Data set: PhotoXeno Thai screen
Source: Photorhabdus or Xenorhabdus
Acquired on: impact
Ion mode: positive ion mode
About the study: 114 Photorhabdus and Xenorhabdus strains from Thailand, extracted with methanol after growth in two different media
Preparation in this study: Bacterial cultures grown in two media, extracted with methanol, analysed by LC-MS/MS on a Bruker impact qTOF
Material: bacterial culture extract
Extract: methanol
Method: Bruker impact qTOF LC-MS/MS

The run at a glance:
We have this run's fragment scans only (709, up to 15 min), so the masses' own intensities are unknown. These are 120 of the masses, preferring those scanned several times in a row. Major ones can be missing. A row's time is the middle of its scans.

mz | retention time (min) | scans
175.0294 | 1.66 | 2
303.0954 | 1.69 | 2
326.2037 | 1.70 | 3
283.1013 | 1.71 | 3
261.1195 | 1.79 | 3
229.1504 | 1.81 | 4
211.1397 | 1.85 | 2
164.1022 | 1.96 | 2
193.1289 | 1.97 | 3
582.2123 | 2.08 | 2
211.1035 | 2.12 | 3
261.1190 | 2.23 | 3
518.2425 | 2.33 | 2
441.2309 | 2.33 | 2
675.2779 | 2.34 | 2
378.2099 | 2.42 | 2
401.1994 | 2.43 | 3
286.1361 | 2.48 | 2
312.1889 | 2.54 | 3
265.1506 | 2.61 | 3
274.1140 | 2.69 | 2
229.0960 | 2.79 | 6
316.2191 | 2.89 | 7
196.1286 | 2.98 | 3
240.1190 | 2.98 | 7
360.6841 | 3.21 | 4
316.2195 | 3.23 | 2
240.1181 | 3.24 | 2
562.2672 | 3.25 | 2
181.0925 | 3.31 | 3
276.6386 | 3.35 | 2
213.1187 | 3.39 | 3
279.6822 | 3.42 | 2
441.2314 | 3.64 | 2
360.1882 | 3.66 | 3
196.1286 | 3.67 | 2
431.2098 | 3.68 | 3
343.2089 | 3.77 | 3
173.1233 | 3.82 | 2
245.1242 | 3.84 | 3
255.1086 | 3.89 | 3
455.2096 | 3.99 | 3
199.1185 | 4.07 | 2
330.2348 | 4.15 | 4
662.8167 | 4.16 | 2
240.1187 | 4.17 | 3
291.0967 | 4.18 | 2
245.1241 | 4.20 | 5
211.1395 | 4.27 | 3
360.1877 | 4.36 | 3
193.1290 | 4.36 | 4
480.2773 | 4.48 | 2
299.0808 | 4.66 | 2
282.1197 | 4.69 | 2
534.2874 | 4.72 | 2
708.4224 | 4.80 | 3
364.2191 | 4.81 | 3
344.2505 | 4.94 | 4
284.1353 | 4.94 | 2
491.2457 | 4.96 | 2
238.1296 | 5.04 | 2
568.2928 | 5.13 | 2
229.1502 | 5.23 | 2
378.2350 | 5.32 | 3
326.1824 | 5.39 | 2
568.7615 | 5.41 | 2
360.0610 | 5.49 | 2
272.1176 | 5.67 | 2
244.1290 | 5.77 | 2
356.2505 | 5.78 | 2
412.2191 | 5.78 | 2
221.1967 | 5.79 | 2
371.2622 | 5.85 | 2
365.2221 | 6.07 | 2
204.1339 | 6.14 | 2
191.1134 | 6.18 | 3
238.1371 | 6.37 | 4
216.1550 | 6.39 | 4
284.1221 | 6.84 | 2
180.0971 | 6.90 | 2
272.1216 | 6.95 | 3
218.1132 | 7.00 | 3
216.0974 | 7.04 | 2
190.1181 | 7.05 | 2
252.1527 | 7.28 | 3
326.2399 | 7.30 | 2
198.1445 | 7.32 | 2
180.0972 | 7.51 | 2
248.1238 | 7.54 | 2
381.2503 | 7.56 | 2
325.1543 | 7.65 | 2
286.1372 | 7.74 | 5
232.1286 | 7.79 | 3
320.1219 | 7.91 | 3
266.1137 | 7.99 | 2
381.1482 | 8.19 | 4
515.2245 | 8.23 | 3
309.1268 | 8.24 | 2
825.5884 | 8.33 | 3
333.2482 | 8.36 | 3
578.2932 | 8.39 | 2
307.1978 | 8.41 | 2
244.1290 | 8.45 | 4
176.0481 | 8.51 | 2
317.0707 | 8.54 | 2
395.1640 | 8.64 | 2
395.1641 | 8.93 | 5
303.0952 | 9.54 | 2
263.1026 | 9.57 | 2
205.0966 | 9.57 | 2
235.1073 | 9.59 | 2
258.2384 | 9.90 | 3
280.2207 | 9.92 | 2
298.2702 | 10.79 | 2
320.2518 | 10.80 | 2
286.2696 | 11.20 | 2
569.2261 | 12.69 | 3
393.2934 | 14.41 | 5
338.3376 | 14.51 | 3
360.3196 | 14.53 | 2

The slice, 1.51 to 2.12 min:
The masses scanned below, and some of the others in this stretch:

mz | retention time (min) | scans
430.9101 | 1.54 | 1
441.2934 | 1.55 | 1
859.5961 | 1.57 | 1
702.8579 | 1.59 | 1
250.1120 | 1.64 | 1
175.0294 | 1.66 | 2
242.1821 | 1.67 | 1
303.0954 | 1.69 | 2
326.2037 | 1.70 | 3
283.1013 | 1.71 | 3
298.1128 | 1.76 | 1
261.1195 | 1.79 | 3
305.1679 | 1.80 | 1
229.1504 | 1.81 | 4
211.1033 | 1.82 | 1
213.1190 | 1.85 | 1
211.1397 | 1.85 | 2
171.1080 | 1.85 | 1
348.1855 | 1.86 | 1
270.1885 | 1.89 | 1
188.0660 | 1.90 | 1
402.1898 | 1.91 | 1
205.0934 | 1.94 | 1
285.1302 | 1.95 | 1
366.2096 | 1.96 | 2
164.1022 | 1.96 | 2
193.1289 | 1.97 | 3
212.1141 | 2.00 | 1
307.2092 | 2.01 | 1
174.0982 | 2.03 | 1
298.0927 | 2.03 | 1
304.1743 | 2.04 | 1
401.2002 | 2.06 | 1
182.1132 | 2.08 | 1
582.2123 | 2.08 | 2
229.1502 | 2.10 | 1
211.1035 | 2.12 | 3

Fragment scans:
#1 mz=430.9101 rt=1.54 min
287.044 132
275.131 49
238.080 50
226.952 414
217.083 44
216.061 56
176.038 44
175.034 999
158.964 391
Likely salt cluster ion. This scan alone may not settle the call. (p = 0.66)

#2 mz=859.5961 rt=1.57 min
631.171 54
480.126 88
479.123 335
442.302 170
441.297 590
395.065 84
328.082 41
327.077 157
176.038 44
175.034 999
Composition C52H84NaO8+; not identified further. This scan alone may not settle the call. (p = 0.91).
Peak formulas, by exact mass: m/z 175.034 C8H8NaO3+
Structure candidates for C26H42O4 [2M+Na]+, most likely first: Diisononyl phthalate, CC(C)CCCCCCOC(=O)c1ccccc1C(=O)OCCCCCCC(C)C, p=29%; Dinonyl phthalate, CCCCCCCCCOC(=O)c1ccccc1C(=O)OCCCCCCCCC, p=5%; bis(2-ethylheptyl) benzene-1,2-dicarboxylate, CCCCCC(CC)COC(=O)c1ccccc1C(=O)OCC(CC)CCCCC, p=4%; bis(2,6-dimethylheptyl) benzene-1,2-dicarboxylate, CC(C)CCCC(C)COC(=O)c1ccccc1C(=O)OCC(C)CCCC(C)C, p=4%; Di(2,6-dimethyl-4-heptyl) phthalate, CC(C)CC(CC(C)C)OC(=O)c1ccccc1C(=O)OC(CC(C)C)CC(C)C, p=3%; not listed, p=55%

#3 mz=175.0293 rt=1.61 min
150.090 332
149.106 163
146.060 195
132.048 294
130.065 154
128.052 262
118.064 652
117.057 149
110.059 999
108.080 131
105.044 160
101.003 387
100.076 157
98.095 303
No confident match or formula.

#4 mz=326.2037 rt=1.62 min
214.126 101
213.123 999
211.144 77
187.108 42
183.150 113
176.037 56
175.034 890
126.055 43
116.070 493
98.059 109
[M+H]+ of C16H27N3O4; a weak lead is Ile-Pro-Pro, CCC(C)C(N)C(=O)N1CCCC1C(=O)N1CCCC1C(=O)O or something close to it. (p = 0.52).
Peak formulas, by exact mass: m/z 98.059 C5H8NO+; m/z 116.070 C5H10NO2+; m/z 126.055 C6H8NO2+; m/z 183.150 C10H19N2O+; m/z 187.108 C8H15N2O3+; m/z 211.144 C11H19N2O2+; m/z 213.123 C10H17N2O3+
Structure candidates for C16H27N3O4 [M+H]+, most likely first: Ile-Pro-Pro, CCC(C)C(N)C(=O)N1CCCC1C(=O)N1CCCC1C(=O)O, p=38%; Leu-Pro-Pro, CC(C)CC(N)C(=O)N1CCCC1C(=O)N1CCCC1C(=O)O, p=30%; not listed, p=32%

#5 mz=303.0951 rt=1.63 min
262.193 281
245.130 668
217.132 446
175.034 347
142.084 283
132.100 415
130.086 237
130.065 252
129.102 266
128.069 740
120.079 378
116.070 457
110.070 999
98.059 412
By mass alone: 116.070 C5H10NO2+.

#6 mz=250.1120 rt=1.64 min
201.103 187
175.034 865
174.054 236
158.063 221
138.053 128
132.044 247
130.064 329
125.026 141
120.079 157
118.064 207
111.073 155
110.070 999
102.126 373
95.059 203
By mass alone: 102.126 C6H16N+.

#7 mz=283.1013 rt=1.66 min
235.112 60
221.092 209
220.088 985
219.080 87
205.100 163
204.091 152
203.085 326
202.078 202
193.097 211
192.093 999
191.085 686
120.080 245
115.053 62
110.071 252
Best ion formula, uncertain: C14H16N2NaO3+. Another ion of the same compound would help confirm this. Much of the strong signal is not assigned to this ion.

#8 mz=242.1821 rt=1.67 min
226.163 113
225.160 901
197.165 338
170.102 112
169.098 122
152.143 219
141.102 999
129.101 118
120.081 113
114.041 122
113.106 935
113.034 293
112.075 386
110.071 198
No annotation.

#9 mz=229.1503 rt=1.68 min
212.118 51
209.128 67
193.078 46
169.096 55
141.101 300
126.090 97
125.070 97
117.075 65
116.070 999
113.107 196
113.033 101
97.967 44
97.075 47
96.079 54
By mass alone: 113.107 C6H13N2+.

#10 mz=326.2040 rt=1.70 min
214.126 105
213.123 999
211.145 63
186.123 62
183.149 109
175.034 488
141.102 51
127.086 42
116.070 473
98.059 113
[M+H]+ of C16H27N3O4; a weak lead is Ile-Pro-Pro, CCC(C)C(N)C(=O)N1CCCC1C(=O)N1CCCC1C(=O)O or something close to it. (p = 0.52).
Peak formulas, by exact mass: m/z 98.059 C5H8NO+; m/z 116.070 C5H10NO2+; m/z 127.086 C6H11N2O+; m/z 141.102 C7H13N2O+; m/z 183.149 C10H19N2O+; m/z 186.123 C8H16N3O2+; m/z 211.145 C11H19N2O2+; m/z 213.123 C10H17N2O3+
Structure candidates for C16H27N3O4 [M+H]+, most likely first: Ile-Pro-Pro, CCC(C)C(N)C(=O)N1CCCC1C(=O)N1CCCC1C(=O)O, p=38%; Leu-Pro-Pro, CC(C)CC(N)C(=O)N1CCCC1C(=O)N1CCCC1C(=O)O, p=30%; not listed, p=32%

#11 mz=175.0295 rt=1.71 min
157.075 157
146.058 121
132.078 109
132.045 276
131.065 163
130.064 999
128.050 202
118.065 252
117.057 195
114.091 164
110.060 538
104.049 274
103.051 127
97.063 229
Unknown.

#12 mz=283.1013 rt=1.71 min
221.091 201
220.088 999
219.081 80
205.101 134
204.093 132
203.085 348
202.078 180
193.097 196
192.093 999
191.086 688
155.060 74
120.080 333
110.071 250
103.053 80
Composition C14H16N2NaO3+; not identified further. Another ion of the same compound would help confirm this. Much of the strong signal is not assigned to this ion.

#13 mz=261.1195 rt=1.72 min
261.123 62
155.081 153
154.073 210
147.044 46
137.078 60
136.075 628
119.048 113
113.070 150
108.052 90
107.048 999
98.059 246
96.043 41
Likely cyclo(tyrosyl-prolyl), O=C1NC(Cc2ccc(O)cc2)C(=O)N2CCCC12 or a close isomer (C14H16N2O3, [M+H]+). (p = 0.87).
Peak formulas, by exact mass: m/z 96.043 C5H6NO+; m/z 98.059 C5H8NO+; m/z 107.048 C7H7O+; m/z 113.070 C5H9N2O+; m/z 119.048 C8H7O+; m/z 136.075 C8H10NO+; m/z 147.044 C9H7O2+; m/z 155.081 C7H11N2O2+; m/z 261.123 C14H17N2O3+ precursor

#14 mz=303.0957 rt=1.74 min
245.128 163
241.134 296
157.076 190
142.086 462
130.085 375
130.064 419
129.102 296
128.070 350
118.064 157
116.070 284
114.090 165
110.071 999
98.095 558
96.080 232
Candidate ion formulas, none certain: C15H15N2O5+, score 0.27. By mass alone: 116.070 C5H10NO2+, 98.095 C6H12N+.

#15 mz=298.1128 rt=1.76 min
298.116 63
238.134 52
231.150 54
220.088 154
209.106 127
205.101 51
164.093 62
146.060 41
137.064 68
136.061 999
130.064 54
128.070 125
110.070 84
Composition C11H16N5O5+; not identified further. This scan alone may not settle the call. (p = 0.93).
Peak formulas, by exact mass: m/z 110.070 C5H8N3+; m/z 128.070 C6H10NO2+; m/z 130.064 C9H8N+; m/z 136.061 C5H6N5+; m/z 146.060 C9H8NO+; m/z 164.093 C7H10N5+; m/z 298.116 C11H16N5O5+ precursor

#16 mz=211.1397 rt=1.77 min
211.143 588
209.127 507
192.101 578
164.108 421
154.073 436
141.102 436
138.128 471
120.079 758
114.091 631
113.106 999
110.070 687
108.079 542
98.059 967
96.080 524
By mass alone: 138.128 C9H16N+, 113.106 C6H13N2+.

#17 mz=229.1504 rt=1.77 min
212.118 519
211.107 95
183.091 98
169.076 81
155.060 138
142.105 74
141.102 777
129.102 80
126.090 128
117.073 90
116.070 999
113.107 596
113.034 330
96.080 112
Best ion formula, uncertain: C11H21N2O3+. Another ion of the same compound would help confirm this. (p = 0.52).
Peak formulas, by exact mass: m/z 96.080 C6H10N+; m/z 113.034 C4H5N2O2+; m/z 113.107 C6H13N2+; m/z 116.070 C5H10NO2+; m/z 126.090 C7H12NO+; m/z 129.102 C6H13N2O+; m/z 141.102 C7H13N2O+

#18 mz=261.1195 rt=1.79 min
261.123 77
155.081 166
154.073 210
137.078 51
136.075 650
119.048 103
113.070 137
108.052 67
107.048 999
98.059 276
Likely cyclo(tyrosyl-prolyl), O=C1NC(Cc2ccc(O)cc2)C(=O)N2CCCC12 or a close isomer (C14H16N2O3, [M+H]+). (p = 0.87). Likely class: Carboxylic acids and derivatives.
Peak formulas, by exact mass: m/z 98.059 C5H8NO+; m/z 107.048 C7H7O+; m/z 113.070 C5H9N2O+; m/z 119.048 C8H7O+; m/z 136.075 C8H10NO+; m/z 155.081 C7H11N2O2+; m/z 261.123 C14H17N2O3+ precursor

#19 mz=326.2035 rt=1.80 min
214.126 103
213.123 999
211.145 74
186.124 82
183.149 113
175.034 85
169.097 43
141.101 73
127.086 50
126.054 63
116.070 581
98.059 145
[M+H]+ of C16H27N3O4; a weak lead is Ile-Pro-Pro, CCC(C)C(N)C(=O)N1CCCC1C(=O)N1CCCC1C(=O)O or something close to it. (p = 0.52).
Peak formulas, by exact mass: m/z 98.059 C5H8NO+; m/z 116.070 C5H10NO2+; m/z 126.054 C6H8NO2+; m/z 127.086 C6H11N2O+; m/z 141.101 C7H13N2O+; m/z 169.097 C8H13N2O2+; m/z 183.149 C10H19N2O+; m/z 186.124 C8H16N3O2+; m/z 211.145 C11H19N2O2+; m/z 213.123 C10H17N2O3+
Structure candidates for C16H27N3O4 [M+H]+, most likely first: Ile-Pro-Pro, CCC(C)C(N)C(=O)N1CCCC1C(=O)N1CCCC1C(=O)O, p=38%; Leu-Pro-Pro, CC(C)CC(N)C(=O)N1CCCC1C(=O)N1CCCC1C(=O)O, p=30%; not listed, p=32%

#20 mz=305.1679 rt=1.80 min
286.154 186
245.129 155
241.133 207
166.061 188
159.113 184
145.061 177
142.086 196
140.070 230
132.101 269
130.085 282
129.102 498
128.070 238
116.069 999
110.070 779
Candidate ion formulas, none certain: C13H25N2O6+, score 0.26. Precursor loses C6H10O4 to 159.113. By mass alone: 116.069 C5H10NO2+.

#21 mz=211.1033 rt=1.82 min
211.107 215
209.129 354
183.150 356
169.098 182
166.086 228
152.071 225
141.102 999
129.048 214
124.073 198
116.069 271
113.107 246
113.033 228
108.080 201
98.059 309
By mass alone: 116.069 C5H10NO2+, 113.107 C6H13N2+.

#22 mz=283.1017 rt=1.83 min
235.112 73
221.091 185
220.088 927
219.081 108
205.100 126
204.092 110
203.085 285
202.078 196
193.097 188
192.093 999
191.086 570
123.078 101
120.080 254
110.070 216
Elutes with scan 13, and together they fit one molecule, C14H16N2O3, as [M+H]+ there and [M+Na]+ here. That would make the ion C14H16N2NaO3+.

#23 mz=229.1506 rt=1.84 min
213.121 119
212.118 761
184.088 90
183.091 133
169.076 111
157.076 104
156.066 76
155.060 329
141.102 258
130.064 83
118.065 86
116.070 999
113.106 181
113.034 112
Best ion formula, uncertain: C11H21N2O3+. The call may need more than this one scan. Much of the strong signal is not assigned to this ion.

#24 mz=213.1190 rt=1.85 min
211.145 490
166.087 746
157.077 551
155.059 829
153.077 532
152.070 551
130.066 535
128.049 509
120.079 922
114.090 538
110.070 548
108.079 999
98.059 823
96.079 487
Unassigned.

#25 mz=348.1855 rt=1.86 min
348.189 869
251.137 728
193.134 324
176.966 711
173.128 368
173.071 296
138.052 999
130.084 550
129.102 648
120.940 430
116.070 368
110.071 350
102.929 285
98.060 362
Likely formula C16H27N3O4 ([M+Na]+, ion C16H27N3NaO4+). Another ion of the same compound would help confirm this. (p = 0.86).
Peak formulas, by exact mass: m/z 98.060 C5H8NO+; m/z 110.071 C5H8N3+; m/z 116.070 C5H10NO2+; m/z 129.102 C6H13N2O+; m/z 130.084 C6H12NO2+; m/z 173.071 C10H9N2O+; m/z 193.134 C11H17N2O+; m/z 348.189 C16H27N3NaO4+ precursor

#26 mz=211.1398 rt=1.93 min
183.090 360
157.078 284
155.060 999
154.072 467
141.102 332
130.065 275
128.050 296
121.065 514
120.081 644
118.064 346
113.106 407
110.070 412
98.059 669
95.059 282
By mass alone: 113.106 C6H13N2+.

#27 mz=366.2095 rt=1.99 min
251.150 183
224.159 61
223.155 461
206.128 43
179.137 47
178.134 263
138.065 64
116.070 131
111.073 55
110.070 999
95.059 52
Likely formula C17H27N5O4 ([M+H]+, ion C17H28N5O4+). (p = 0.99).
Peak formulas, by exact mass: m/z 95.059 C5H7N2+; m/z 110.070 C5H8N3+; m/z 116.070 C5H10NO2+; m/z 138.065 C6H8N3O+; m/z 178.134 C10H16N3+; m/z 206.128 C11H16N3O+; m/z 223.155 C11H19N4O+; m/z 251.150 C12H19N4O2+
Structure candidates for C17H27N5O4 [M+H]+, most likely first: CC(C)CC(NC(=O)C(N)Cc1cnc[nH]1)C(=O)N1CCCC1C(=O)O, p=44%; CCC(C)C(NC(=O)C(N)Cc1cnc[nH]1)C(=O)N1CCCC1C(=O)O, p=16%; not listed, p=40%

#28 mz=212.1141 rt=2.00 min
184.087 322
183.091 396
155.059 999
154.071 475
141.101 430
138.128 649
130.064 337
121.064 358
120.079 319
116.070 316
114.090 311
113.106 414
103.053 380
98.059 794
By mass alone: 138.128 C9H16N+, 113.106 C6H13N2+.

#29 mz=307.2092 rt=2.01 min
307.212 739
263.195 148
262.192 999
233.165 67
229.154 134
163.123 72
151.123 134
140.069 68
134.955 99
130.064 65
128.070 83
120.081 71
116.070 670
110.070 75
Candidate ion formulas, none certain: C16H27N4O2+, score 0.11. By mass alone: 151.123 C9H15N2+, 116.070 C5H10NO2+.

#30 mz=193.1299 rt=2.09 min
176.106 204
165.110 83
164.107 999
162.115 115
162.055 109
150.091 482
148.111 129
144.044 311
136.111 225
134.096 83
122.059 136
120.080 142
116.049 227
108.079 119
Best ion formula, uncertain: C11H17N2O+. This scan alone may not settle the call. (p = 0.57).
Peak formulas, by exact mass: m/z 108.079 C7H10N+; m/z 116.049 C8H6N+; m/z 122.059 C7H8NO+; m/z 134.096 C9H12N+; m/z 136.111 C9H14N+; m/z 148.111 C10H14N+; m/z 150.091 C9H12NO+; m/z 164.107 C10H14NO+; m/z 176.106 C11H14NO+

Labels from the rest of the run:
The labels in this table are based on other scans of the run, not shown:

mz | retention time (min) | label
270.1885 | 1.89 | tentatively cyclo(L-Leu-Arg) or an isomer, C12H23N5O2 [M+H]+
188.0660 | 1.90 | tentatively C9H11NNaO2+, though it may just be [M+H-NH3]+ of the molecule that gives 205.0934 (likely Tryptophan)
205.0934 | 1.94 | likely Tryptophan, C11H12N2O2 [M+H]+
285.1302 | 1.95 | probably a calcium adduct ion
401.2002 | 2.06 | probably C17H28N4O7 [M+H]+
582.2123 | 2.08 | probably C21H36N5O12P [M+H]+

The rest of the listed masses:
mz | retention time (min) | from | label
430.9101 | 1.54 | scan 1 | probably a salt cluster ion
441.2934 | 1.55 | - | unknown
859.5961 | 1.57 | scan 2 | probably C52H84NaO8+
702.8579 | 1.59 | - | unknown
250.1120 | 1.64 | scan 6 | unknown
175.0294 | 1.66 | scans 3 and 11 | unknown
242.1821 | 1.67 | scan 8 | unknown
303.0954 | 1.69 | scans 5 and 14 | unknown
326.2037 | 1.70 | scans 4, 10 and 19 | tentatively Ile-Pro-Pro or an isomer, C16H27N3O4 [M+H]+
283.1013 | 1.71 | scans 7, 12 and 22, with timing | probably [M+Na]+ of the molecule that gives 261.1195 (likely cyclo(tyrosyl-prolyl) or an isomer)
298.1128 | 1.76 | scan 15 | probably C11H16N5O5+
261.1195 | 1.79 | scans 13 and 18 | likely cyclo(tyrosyl-prolyl) or an isomer, C14H16N2O3 [M+H]+
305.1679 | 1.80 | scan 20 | unknown
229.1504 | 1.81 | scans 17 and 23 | tentatively C11H21N2O3+
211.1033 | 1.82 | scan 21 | unknown
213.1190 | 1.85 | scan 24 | unknown
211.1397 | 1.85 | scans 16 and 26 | unknown
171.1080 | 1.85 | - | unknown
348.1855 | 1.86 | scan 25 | probably C16H27N3O4 [M+Na]+
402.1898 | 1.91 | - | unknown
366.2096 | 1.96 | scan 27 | probably C17H27N5O4 [M+H]+
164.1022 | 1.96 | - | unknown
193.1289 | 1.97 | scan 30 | tentatively C11H17N2O+
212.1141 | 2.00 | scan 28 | unknown
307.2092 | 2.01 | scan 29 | unknown
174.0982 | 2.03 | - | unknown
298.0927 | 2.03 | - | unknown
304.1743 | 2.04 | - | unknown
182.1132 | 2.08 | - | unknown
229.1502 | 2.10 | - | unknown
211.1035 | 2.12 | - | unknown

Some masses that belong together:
- At 1.79 min, 2 masses probably come from one molecule, likely cyclo(tyrosyl-prolyl) or an isomer (C14H16N2O3): 261.1195 [M+H]+ and 283.1013 [M+Na]+.